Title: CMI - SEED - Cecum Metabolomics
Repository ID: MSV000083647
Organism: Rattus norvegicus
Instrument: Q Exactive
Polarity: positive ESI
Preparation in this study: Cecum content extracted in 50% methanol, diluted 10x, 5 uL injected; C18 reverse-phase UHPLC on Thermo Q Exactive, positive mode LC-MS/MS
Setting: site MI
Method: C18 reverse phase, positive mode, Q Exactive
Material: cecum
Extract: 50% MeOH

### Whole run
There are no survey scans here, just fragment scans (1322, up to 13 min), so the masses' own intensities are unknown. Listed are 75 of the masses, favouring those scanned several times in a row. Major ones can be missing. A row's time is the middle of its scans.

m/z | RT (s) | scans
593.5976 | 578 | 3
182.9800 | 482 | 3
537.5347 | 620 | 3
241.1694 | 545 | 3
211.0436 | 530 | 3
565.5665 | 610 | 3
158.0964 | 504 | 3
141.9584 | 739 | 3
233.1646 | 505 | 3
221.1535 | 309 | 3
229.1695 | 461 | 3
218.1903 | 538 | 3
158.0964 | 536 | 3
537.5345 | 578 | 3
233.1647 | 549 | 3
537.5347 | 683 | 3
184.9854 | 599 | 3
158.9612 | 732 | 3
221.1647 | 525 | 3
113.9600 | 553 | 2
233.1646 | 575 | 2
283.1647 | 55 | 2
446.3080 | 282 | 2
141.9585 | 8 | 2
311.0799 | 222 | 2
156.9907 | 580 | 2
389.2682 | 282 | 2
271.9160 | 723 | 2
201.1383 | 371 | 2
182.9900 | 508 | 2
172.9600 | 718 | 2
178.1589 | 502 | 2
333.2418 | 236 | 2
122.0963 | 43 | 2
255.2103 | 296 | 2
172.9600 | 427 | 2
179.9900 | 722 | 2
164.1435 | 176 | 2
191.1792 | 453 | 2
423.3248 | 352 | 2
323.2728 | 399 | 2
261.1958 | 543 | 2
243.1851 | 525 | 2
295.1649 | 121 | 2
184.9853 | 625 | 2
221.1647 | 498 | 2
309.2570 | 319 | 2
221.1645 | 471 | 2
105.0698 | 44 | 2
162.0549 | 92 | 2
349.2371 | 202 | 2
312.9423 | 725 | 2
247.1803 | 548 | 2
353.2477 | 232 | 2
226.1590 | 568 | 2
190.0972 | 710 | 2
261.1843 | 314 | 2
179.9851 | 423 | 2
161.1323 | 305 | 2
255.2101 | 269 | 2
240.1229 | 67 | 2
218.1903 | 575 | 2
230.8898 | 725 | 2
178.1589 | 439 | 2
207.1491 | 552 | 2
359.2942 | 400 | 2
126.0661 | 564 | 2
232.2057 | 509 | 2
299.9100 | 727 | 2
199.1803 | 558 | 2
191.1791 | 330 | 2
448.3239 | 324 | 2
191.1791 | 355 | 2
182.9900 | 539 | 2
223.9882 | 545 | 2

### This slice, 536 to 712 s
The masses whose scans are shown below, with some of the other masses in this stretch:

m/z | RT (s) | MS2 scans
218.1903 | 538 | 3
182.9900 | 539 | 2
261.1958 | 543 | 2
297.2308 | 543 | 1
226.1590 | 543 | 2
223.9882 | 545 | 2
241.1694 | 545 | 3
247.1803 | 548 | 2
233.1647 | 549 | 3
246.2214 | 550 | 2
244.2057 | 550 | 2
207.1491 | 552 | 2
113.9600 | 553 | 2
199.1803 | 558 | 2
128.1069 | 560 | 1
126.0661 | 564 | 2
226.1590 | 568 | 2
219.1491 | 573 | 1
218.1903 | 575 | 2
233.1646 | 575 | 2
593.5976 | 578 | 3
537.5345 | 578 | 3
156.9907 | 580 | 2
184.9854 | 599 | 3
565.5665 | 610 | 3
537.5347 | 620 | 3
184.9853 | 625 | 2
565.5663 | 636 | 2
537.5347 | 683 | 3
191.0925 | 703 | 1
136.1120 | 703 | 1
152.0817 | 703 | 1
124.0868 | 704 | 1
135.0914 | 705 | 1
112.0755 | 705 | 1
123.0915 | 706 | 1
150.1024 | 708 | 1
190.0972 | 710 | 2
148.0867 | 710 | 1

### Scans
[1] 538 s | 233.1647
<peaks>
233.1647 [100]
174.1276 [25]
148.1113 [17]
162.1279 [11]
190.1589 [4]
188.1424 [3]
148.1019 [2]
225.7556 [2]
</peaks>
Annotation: C14H21N2O+; most likely C14H20N2O as [M+H]+. No structure assigned. Estimated probability 0.80.
Fragment ions: 148.1113: C10H14N+ | 162.1279: C11H16N+ | 174.1276: C12H16N+ | 188.1424: C13H18N+ | 190.1589: C13H20N+ | 233.1647: C14H21N2O+ precursor

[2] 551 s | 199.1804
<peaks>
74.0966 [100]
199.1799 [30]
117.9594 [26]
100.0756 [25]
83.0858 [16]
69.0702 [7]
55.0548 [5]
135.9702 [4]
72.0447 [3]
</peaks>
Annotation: C11H23N2O+; most likely C11H22N2O as [M+H]+. No structure assigned. Estimated probability 0.95.
Fragment ions: 55.0548: C4H7+ | 69.0702: C5H9+ | 74.0966: C4H12N+ | 83.0858: C6H11+ | 100.0756: C5H10NO+ | 199.1799: C11H23N2O+ precursor
Chance of each structure for C11H22N2O [M+H]+: 3-cyclohexyl-1,1-diethylurea, CCN(CC)C(=O)NC1CCCCC1 (0.20) | other (0.80)

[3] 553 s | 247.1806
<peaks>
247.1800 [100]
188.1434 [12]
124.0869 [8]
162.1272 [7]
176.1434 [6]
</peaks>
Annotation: C15H23N2O+; most likely C15H22N2O as [M+H]+. No structure assigned. This scan alone may not settle the call. Estimated probability 0.80.
Fragment ions: 162.1272: C11H16N+ | 176.1434: C12H18N+ | 188.1434: C13H18N+ | 247.1800: C15H23N2O+ precursor

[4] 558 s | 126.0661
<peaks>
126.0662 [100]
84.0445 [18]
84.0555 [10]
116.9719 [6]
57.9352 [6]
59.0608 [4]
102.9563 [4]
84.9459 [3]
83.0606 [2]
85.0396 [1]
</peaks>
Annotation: C5H8N3O+; most likely C5H7N3O as [M+H]+. No structure assigned. Estimated probability 0.99.
Fragment ions: 59.0608: C2H7N2+ | 83.0606: C4H7N2+ | 84.0445: C4H6NO+ | 84.0555: C3H6N3+ | 85.0396: C3H5N2O+ | 126.0662: C5H8N3O+ precursor
Chance of each structure for C5H7N3O [M+H]+: 2-amino-4-hydroxy-6-methylpyrimidine, Cc1cc(O)nc(N)n1 (0.48) | other (0.52)

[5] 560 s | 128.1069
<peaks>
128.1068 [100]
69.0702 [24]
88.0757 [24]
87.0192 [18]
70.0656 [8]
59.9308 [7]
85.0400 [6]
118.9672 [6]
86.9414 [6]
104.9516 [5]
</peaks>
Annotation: The ion is C7H14NO+. Estimated probability 0.99.
Fragment ions: 69.0702: C5H9+ | 70.0656: C4H8N+ | 88.0757: C4H10NO+ | 128.1068: C7H14NO+ precursor
Chance of each structure for C7H13NO [M+H]+: 1-acetylpiperidine, CC(=O)N1CCCCC1 (0.13) | other (0.87)

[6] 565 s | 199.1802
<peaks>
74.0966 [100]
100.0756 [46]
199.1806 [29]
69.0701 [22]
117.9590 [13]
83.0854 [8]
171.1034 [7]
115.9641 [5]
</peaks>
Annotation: C11H23N2O+; most likely C11H22N2O as [M+H]+. No structure assigned. Estimated probability 0.94.
Fragment ions: 69.0701: C5H9+ | 74.0966: C4H12N+ | 83.0854: C6H11+ | 100.0756: C5H10NO+ | 199.1806: C11H23N2O+ precursor
Chance of each structure for C11H22N2O [M+H]+: 3-cyclohexyl-1,1-diethylurea, CCN(CC)C(=O)NC1CCCCC1 (0.20) | other (0.80)

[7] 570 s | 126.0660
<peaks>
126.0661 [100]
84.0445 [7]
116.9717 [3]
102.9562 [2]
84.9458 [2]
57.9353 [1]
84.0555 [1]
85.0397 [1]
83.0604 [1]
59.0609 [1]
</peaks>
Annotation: C5H8N3O+; most likely C5H7N3O as [M+H]+. No structure assigned. Estimated probability 0.99.
Fragment ions: 59.0609: C2H7N2+ | 83.0604: C4H7N2+ | 84.0445: C4H6NO+ | 84.0555: C3H6N3+ | 85.0397: C3H5N2O+ | 126.0661: C5H8N3O+ precursor
Chance of each structure for C5H7N3O [M+H]+: 2-amino-4-hydroxy-6-methylpyrimidine, Cc1cc(O)nc(N)n1 (0.48) | other (0.52)

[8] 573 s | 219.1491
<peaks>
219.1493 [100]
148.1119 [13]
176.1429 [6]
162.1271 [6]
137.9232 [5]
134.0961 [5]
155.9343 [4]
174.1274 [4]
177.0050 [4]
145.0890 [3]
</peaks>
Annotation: The ion is C13H19N2O+. Estimated probability 0.97.
Fragment ions: 134.0961: C9H12N+ | 145.0890: C10H11N+• | 148.1119: C10H14N+ | 162.1271: C11H16N+ | 174.1274: C12H16N+ | 176.1429: C12H18N+ | 219.1493: C13H19N2O+ precursor

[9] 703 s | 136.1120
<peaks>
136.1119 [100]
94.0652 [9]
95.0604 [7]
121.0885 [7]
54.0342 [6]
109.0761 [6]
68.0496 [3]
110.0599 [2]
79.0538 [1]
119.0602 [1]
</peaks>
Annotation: The ion is C9H14N+. Estimated probability 1.00.
Fragment ions: 54.0342: C3H4N+ | 68.0496: C4H6N+ | 79.0538: C6H7+ | 94.0652: C6H8N+ | 121.0885: C8H11N+• | 136.1119: C9H14N+ precursor

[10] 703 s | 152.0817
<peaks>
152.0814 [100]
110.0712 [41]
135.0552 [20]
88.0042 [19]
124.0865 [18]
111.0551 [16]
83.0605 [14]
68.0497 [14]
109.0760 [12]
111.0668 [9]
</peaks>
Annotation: The ion is C7H10N3O+. Estimated probability 1.00.
Fragment ions: 68.0497: C4H6N+ | 83.0605: C4H7N2+ | 109.0760: C6H9N2+ | 110.0712: C5H8N3+ | 111.0551: C5H7N2O+ | 124.0865: C6H10N3+ | 135.0552: C7H7N2O+ | 152.0814: C7H10N3O+ precursor

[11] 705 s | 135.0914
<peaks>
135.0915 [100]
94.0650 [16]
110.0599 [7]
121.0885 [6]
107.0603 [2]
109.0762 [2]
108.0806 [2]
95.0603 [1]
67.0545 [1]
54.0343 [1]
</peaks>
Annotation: The ion is C8H11N2+. Estimated probability 0.99.
Fragment ions: 54.0343: C3H4N+ | 67.0545: C5H7+ | 94.0650: C6H8N+ | 95.0603: C5H7N2+ | 107.0603: C6H7N2+ | 108.0806: C7H10N+ | 109.0762: C6H9N2+ | 135.0915: C8H11N2+ precursor

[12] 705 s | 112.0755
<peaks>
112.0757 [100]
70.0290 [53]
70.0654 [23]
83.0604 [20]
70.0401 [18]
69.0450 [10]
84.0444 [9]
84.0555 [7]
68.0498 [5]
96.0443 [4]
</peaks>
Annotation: C6H10NO+; most likely C6H9NO as [M+H]+. No structure assigned. Estimated probability 0.96.
Fragment ions: 68.0498: C4H6N+ | 70.0290: C3H4NO+ | 70.0654: C4H8N+ | 84.0444: C4H6NO+ | 96.0443: C5H6NO+ | 112.0757: C6H10NO+ precursor
Chance of each structure for C6H9NO [M+H]+: N-Vinyl-2-pyrrolidone, C=CN1CCCC1=O (0.08) | 2-methyl-3,5-dihydro-2H-pyridin-4-one, CC1CC(=O)CC=N1 (0.05) | Cc1nc(C)c(C)o1 (0.04) | 4-[(E)-prop-1-enyl]azetidin-2-one, CC=CC1CC(=O)N1 (0.03) | other (0.80)

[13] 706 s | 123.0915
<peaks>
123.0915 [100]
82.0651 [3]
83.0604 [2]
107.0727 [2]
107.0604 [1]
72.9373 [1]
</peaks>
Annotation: The ion is C7H11N2+. Estimated probability 1.00.
Fragment ions: 82.0651: C5H8N+ | 83.0604: C4H7N2+ | 107.0604: C6H7N2+ | 107.0727: C7H9N+• | 123.0915: C7H11N2+ precursor

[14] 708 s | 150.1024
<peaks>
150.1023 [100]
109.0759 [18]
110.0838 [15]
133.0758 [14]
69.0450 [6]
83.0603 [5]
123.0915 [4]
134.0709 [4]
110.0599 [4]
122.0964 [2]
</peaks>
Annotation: The ion is C8H12N3+. Estimated probability 1.00.
Fragment ions: 69.0450: C3H5N2+ | 83.0603: C4H7N2+ | 109.0759: C6H9N2+ | 123.0915: C7H11N2+ | 133.0758: C8H9N2+ | 134.0709: C7H8N3+ | 150.1023: C8H12N3+ precursor

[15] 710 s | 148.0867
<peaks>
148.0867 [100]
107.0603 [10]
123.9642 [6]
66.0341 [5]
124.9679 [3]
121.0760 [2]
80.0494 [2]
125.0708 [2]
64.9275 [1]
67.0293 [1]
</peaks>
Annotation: The ion is C8H10N3+. Estimated probability 1.00.
Fragment ions: 66.0341: C4H4N+ | 67.0293: C3H3N2+ | 80.0494: C5H6N+ | 107.0603: C6H7N2+ | 121.0760: C7H9N2+ | 148.0867: C8H10N3+ precursor

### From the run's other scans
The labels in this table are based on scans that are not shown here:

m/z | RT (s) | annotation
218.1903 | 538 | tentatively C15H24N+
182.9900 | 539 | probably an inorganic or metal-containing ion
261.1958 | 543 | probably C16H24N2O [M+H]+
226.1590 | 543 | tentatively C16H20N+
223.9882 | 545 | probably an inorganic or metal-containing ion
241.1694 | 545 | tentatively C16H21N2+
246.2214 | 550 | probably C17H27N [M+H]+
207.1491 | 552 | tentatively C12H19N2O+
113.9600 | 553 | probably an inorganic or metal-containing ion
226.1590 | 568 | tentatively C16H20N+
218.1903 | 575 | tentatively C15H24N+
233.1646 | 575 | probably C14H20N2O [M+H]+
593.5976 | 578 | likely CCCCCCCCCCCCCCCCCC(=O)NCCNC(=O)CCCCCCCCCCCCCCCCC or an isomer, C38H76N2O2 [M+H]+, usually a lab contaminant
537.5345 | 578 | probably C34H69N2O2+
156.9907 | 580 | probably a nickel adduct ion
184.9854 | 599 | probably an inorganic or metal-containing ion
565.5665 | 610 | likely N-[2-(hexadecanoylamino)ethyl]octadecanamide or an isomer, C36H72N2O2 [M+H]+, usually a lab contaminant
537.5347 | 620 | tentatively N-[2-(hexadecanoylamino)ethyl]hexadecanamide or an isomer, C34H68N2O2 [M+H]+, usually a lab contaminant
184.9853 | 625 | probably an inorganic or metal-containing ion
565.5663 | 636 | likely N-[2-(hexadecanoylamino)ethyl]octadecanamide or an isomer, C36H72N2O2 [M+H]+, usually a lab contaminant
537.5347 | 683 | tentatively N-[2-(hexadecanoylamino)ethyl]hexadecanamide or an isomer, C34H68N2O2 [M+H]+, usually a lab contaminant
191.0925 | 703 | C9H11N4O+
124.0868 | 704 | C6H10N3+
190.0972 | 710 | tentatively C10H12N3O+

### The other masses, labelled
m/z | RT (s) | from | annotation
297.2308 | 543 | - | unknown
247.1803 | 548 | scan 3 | probably C15H22N2O [M+H]+
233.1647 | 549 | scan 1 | probably C14H20N2O [M+H]+
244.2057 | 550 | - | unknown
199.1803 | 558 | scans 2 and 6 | probably C11H22N2O [M+H]+
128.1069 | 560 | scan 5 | C7H14NO+
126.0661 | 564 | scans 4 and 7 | probably C5H7N3O [M+H]+
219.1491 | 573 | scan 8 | C13H19N2O+
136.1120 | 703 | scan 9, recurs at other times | C9H14N+ (perhaps background, or a peak's tail)
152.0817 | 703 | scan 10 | C7H10N3O+
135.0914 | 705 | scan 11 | C8H11N2+
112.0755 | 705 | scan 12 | probably C6H9NO [M+H]+
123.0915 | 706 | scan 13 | C7H11N2+
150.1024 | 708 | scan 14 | C8H12N3+
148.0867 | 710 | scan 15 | C8H10N3+